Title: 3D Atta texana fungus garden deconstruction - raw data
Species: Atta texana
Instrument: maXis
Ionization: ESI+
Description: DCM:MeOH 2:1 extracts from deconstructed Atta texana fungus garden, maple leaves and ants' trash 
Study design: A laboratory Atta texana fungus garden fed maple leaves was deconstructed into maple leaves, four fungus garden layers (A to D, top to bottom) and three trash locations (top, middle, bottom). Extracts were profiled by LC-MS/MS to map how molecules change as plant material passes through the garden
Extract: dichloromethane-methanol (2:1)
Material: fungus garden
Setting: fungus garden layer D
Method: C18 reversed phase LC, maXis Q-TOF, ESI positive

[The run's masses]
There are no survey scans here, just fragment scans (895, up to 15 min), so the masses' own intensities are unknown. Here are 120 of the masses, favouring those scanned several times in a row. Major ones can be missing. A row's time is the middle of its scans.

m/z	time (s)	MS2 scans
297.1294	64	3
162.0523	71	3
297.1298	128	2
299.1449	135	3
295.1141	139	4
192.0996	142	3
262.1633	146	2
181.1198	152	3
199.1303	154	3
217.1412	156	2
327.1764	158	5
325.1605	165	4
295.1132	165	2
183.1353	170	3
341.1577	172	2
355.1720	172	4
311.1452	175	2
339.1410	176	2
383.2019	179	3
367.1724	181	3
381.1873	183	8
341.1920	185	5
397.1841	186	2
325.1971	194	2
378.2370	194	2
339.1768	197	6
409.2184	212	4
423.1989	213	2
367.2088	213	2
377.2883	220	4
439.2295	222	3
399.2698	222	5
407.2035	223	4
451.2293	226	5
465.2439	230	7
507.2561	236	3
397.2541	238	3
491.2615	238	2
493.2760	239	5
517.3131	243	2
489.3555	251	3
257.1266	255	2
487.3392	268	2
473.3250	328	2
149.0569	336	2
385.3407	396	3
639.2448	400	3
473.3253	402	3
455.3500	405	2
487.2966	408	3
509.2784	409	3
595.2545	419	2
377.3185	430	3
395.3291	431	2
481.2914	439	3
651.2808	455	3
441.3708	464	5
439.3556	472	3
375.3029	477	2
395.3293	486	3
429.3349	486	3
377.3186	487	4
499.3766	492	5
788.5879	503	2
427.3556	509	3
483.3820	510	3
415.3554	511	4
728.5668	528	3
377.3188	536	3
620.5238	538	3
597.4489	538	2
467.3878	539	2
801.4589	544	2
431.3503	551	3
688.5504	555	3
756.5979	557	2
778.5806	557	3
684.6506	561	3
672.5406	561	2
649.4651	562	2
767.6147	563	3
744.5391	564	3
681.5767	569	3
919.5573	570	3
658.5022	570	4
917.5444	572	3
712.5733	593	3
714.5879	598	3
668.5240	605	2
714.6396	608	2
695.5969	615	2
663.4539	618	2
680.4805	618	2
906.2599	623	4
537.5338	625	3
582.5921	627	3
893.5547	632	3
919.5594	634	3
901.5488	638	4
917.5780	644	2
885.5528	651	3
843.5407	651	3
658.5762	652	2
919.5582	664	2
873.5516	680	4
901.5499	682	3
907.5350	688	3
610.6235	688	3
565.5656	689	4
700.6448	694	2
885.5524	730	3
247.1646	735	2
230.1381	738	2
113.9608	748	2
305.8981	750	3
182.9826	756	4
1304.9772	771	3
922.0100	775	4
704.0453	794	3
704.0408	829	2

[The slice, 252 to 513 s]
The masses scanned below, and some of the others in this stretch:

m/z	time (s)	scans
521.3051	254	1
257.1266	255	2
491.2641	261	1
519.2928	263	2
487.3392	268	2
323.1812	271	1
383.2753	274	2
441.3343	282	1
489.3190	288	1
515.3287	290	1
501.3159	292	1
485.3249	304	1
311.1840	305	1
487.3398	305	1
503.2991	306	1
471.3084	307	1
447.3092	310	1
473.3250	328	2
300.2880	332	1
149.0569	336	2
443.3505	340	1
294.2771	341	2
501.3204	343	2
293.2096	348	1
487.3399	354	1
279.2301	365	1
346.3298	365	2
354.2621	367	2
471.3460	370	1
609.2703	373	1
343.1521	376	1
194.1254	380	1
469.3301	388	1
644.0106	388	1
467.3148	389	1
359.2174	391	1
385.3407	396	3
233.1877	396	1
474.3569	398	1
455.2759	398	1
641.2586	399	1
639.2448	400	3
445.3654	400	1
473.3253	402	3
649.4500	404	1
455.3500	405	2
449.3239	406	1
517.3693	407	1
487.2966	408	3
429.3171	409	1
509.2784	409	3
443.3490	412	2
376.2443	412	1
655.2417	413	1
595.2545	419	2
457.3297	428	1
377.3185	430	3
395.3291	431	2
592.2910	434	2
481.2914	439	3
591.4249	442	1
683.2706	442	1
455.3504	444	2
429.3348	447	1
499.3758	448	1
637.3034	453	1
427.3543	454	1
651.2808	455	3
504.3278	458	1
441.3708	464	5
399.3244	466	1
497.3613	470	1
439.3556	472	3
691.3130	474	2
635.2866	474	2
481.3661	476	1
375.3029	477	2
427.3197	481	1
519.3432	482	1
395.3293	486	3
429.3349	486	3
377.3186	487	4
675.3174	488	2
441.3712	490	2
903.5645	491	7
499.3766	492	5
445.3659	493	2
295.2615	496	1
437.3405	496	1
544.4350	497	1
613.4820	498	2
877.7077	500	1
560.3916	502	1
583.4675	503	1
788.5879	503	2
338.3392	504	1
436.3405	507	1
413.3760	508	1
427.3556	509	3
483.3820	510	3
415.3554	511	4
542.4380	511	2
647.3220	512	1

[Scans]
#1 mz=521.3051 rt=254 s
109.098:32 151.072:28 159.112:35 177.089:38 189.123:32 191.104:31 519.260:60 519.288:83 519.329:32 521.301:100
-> No confident match or formula.

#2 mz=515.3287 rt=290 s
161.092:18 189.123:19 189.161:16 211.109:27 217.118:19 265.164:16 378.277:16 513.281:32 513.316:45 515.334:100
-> Low-mass fragments fit 161.092 C6H13N2O3+.

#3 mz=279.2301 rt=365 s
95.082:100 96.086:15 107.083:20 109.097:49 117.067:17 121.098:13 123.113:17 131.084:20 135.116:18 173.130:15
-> Best ion formula, uncertain: C18H31O2+. A better scan would help confirm this. Much of the strong signal is not assigned to this ion.

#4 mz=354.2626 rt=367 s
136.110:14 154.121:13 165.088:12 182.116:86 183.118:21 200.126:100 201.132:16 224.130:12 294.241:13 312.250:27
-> Composition C20H36NO4+; not identified further. A better scan would help confirm this. Much of the strong signal is not assigned to this ion.

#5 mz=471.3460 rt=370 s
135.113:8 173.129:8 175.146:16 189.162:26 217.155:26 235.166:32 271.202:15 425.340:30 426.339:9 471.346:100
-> Composition C30H47O4+; not identified further. A better scan would help confirm this.

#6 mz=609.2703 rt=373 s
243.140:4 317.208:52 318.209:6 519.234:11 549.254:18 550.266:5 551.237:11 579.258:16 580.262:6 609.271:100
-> Losses from the precursor: CH2O to 579.258.

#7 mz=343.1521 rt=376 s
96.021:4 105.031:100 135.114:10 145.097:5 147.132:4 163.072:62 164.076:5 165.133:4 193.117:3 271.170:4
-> Composition C20H23O5+; not identified further. A better scan would help confirm this. Much of the strong signal is not assigned to this ion.

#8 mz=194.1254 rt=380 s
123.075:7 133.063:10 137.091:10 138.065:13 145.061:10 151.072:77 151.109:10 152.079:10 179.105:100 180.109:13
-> Losses from the precursor: C3H6 to 152.079.

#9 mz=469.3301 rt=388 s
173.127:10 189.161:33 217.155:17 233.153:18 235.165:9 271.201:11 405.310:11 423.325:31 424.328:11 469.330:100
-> Composition C30H45O4+; not identified further. A better scan would help confirm this.

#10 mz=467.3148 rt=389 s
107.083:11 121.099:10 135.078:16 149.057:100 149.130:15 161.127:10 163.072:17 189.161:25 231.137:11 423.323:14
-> Best ion formula, uncertain: C30H43O4+. A better scan would help confirm this. Much of the strong signal is not assigned to this ion.

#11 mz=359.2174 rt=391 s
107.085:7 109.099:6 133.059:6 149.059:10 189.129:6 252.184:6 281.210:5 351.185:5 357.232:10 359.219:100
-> Best ion formula, uncertain: C20H32NaO4+. A better scan would help confirm this.

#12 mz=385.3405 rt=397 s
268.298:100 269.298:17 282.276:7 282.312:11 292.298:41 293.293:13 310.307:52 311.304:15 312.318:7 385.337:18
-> Best ion formula, uncertain: C22H45N2O3+. A better scan would help confirm this.

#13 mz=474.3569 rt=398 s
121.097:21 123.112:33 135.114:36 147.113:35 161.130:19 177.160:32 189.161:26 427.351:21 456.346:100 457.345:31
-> Best ion formula, uncertain: C29H48NO4+. A better scan would help confirm this. Much of the strong signal is not assigned to this ion.

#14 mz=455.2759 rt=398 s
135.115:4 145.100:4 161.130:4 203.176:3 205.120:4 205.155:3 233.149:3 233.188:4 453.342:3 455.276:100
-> Best ion formula, uncertain: C26H40NaO5+. (p = 0.57).
Peak assignments:
  455.276 = C26H40NaO5+ (precursor)
  233.188 = C14H26NaO+
  205.120 = C11H18NaO2+

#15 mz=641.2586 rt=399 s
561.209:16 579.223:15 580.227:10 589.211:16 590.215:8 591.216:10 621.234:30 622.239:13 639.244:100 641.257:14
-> Best ion formula, uncertain: C35H37N4O8+.

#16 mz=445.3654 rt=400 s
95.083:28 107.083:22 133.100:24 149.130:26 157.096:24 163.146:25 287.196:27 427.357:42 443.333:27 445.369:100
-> Best ion formula, uncertain: C29H49O3+. Much of the strong signal is not assigned to this ion.

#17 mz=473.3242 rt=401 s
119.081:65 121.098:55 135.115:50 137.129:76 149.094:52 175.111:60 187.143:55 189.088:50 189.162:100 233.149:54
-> Composition C29H45O5+; not identified further. A better scan would help confirm this. Much of the strong signal is not assigned to this ion.

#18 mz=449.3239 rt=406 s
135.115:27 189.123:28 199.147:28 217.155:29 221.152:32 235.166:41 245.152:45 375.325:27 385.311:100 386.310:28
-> Best ion formula, uncertain: C27H45O5+. A better scan would help confirm this.

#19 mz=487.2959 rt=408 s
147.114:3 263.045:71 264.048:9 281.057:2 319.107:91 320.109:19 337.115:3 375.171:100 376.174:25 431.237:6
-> Composition C29H44O4P+; not identified further. A better scan would help confirm this.

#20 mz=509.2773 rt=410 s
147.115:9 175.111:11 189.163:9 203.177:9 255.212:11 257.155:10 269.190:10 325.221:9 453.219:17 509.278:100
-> Best ion formula, uncertain: C29H43NaO4P+. Another ion of the same compound would help confirm this.

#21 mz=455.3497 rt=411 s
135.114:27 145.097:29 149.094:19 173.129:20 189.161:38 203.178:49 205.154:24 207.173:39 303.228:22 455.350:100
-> Best ion formula, uncertain: C30H47O3+. A better scan would help confirm this. Much of the strong signal is not assigned to this ion.

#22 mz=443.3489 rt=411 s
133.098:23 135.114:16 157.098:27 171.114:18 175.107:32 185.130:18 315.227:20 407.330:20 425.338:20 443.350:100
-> Best ion formula, uncertain: C29H47O3+. A better scan would help confirm this. Much of the strong signal is not assigned to this ion.

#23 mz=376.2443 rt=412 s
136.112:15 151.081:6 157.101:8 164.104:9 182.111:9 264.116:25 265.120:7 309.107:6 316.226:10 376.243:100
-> Low-mass fragments fit 157.101 C12H13+, 136.112 C9H14N+.

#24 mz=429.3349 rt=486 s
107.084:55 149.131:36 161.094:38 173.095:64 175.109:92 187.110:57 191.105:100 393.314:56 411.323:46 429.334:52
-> Composition C28H45O3+; not identified further. A better scan would help confirm this. Much of the strong signal is not assigned to this ion.

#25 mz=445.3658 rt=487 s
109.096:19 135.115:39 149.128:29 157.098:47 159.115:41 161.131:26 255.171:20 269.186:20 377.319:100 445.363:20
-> Best ion formula, uncertain: C29H49O3+. Much of the strong signal is not assigned to this ion.

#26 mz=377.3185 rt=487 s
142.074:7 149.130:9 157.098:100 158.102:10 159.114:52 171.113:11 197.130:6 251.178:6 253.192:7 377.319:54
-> Best ion formula, uncertain: C28H41+. A better scan would help confirm this. Much of the strong signal is not assigned to this ion.

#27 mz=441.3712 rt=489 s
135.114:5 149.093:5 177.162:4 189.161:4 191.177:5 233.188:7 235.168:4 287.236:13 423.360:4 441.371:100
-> Best ion formula, uncertain: C30H49O2+. A better scan would help confirm this.

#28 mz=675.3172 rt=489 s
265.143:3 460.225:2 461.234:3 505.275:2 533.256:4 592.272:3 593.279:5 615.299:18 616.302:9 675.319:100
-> Best ion formula, uncertain: C40H43N4O6+. A better scan would help confirm this. (p = 0.70).
Peak assignments:
  675.319 = C40H43N4O6+ (precursor)
  615.299 = C38H39N4O4+ (loss of C2H4O2)

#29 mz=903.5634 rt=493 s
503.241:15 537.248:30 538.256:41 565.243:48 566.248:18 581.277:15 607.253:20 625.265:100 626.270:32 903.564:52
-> Ion C55H75N4O7+, likely [M+H]+ of C55H74N4O7; structure open. A better scan would help confirm this. (p = 0.73).
Peak assignments:
  903.564 = C55H75N4O7+ (precursor)
  625.265 = C35H37N4O7+
  607.253 = C35H35N4O6+
  581.277 = C34H37N4O5+
  565.243 = C33H33N4O5+
  537.248 = C32H33N4O4+

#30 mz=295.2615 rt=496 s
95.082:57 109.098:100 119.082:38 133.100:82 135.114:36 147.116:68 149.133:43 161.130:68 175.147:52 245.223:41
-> No annotation.

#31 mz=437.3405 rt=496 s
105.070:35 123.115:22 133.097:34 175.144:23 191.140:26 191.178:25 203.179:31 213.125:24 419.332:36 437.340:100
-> Composition C30H45O2+; not identified further. Much of the strong signal is not assigned to this ion.

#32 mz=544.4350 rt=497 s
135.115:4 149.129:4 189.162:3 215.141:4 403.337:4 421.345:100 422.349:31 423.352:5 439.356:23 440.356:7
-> Ion C34H58NO4+, likely [M+NH4]+ of C34H54O4; structure open. Much of the strong signal is not assigned to this ion.

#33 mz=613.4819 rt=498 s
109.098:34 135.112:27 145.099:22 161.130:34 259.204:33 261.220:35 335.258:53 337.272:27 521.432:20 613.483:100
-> Composition C39H65O5+; not identified further. A better scan would help confirm this. Much of the strong signal is not assigned to this ion.

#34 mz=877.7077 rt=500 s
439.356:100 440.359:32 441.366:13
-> Best ion formula, uncertain: C60H93O4+. Another ion of the same compound would help confirm this. (p = 0.70).
Peak assignments:
  439.356 = C30H47O2+

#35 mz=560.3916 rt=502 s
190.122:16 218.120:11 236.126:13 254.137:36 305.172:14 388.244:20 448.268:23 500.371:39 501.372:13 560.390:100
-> Ion C31H55NNaO6+, likely [M+Na]+ of C31H55NO6; structure open. (p = 0.83).
Peak assignments:
  560.390 = C31H55NNaO6+ (precursor)
  500.371 = C29H51NNaO4+ (loss of C2H4O2)
  448.268 = C23H39NNaO6+
  388.244 = C21H35NNaO4+
  305.172 = C16H26NaO4+
  254.137 = C11H21NNaO4+
  236.126 = C11H19NNaO3+
  190.122 = C12H16NO+

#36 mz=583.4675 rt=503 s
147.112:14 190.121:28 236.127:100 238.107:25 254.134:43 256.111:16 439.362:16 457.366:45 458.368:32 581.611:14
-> Low-mass fragments fit 147.112 C6H15N2O2+.

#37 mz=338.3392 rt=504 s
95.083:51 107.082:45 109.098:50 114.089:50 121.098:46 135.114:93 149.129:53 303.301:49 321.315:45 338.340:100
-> Best ion formula, uncertain: C22H44NO+. A better scan would help confirm this. Much of the strong signal is not assigned to this ion.

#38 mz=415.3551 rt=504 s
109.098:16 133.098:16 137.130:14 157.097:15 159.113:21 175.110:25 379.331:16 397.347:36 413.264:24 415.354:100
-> Composition C28H47O2+; not identified further. A better scan would help confirm this.

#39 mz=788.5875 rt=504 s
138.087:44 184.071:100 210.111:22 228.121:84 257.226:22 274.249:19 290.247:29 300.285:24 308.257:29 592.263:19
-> No confident match or formula.

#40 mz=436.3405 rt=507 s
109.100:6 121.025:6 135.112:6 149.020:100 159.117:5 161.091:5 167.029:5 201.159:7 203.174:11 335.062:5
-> Best ion formula, uncertain: C26H46NO4+. Much of the strong signal is not assigned to this ion.

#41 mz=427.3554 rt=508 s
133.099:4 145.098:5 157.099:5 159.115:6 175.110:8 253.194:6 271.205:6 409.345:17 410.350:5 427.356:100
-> Composition C29H47O2+; not identified further. A better scan would help confirm this.

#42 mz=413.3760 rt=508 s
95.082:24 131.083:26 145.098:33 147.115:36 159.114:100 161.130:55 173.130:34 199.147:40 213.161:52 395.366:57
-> Composition C29H49O+; not identified further. A better scan would help confirm this. Much of the strong signal is not assigned to this ion.

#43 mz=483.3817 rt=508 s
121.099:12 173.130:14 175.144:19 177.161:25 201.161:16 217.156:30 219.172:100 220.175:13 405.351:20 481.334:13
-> Composition C32H51O3+; not identified further. A better scan would help confirm this. Much of the strong signal is not assigned to this ion.

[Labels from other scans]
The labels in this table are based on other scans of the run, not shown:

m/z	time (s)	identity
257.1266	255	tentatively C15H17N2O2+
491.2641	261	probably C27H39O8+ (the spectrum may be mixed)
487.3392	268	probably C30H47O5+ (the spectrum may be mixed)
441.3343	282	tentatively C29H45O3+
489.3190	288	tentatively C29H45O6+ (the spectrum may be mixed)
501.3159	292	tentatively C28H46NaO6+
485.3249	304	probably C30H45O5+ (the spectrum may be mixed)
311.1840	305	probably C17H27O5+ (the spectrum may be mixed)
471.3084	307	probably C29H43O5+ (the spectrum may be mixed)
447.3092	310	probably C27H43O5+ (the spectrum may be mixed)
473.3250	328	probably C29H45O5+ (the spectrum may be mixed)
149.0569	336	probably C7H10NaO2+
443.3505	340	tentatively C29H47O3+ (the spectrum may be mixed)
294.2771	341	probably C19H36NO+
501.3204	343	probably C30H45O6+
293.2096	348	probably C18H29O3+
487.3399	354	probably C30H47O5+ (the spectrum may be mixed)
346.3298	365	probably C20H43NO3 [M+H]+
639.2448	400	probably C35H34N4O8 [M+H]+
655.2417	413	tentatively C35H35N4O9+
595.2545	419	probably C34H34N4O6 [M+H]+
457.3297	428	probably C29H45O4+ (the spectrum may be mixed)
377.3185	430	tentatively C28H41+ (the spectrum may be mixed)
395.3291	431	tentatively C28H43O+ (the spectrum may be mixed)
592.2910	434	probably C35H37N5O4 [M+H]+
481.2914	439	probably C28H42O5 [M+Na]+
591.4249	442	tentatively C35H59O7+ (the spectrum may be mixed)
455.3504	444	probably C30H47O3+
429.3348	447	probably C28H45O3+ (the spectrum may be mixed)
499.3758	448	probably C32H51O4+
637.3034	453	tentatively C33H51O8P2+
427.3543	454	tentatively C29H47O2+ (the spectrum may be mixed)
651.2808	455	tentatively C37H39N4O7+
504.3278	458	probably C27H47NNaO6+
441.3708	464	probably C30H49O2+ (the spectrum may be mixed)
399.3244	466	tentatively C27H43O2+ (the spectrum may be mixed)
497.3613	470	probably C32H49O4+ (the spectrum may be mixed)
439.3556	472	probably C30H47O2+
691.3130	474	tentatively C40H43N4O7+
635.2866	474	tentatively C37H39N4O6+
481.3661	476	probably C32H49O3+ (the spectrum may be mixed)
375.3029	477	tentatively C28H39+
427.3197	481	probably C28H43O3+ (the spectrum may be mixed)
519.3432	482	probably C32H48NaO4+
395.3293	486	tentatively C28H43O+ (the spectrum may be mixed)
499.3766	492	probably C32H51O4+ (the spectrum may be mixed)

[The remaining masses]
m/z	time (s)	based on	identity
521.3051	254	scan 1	unknown
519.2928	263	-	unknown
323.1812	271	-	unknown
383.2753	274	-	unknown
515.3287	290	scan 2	unknown
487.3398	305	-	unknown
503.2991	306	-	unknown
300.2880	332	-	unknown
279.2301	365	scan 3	tentatively C18H31O2+ (the spectrum may be mixed)
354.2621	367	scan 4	probably C20H36NO4+ (the spectrum may be mixed)
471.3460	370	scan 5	probably C30H47O4+
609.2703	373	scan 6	unknown
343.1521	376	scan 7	probably C20H23O5+ (the spectrum may be mixed)
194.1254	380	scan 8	unknown
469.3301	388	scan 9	probably C30H45O4+
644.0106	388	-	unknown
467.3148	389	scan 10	tentatively C30H43O4+ (the spectrum may be mixed)
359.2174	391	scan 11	tentatively C20H32NaO4+
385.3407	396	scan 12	tentatively C22H45N2O3+
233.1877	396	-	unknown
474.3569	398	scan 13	tentatively C29H48NO4+ (the spectrum may be mixed)
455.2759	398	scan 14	tentatively C26H40NaO5+
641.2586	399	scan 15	tentatively C35H37N4O8+
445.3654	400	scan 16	tentatively C29H49O3+ (the spectrum may be mixed)
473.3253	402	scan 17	probably C29H45O5+ (the spectrum may be mixed)
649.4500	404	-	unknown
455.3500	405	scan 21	tentatively C30H47O3+ (the spectrum may be mixed)
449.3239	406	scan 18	tentatively C27H45O5+
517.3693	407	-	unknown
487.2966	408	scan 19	probably C29H44O4P+
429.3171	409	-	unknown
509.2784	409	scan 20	tentatively C29H43NaO4P+
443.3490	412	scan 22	tentatively C29H47O3+ (the spectrum may be mixed)
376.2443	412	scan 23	unknown
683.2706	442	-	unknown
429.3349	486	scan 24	probably C28H45O3+ (the spectrum may be mixed)
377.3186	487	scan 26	tentatively C28H41+ (the spectrum may be mixed)
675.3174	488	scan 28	tentatively C40H43N4O6+
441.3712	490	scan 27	tentatively C30H49O2+
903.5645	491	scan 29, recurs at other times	probably C55H74N4O7 [M+H]+ (perhaps background, or a peak's tail)
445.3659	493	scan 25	tentatively C29H49O3+ (the spectrum may be mixed)
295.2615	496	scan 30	unknown
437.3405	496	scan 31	probably C30H45O2+ (the spectrum may be mixed)
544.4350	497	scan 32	probably C34H54O4 [M+NH4]+ (the spectrum may be mixed)
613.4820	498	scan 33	probably C39H65O5+ (the spectrum may be mixed)
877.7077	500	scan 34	tentatively C60H93O4+
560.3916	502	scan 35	probably C31H55NO6 [M+Na]+
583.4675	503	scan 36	unknown
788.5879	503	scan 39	unknown
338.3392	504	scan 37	tentatively C22H44NO+ (the spectrum may be mixed)
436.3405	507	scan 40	tentatively C26H46NO4+ (the spectrum may be mixed)
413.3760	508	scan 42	probably C29H49O+ (the spectrum may be mixed)
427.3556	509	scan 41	probably C29H47O2+
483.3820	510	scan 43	probably C32H51O3+ (the spectrum may be mixed)
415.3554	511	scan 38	probably C28H47O2+
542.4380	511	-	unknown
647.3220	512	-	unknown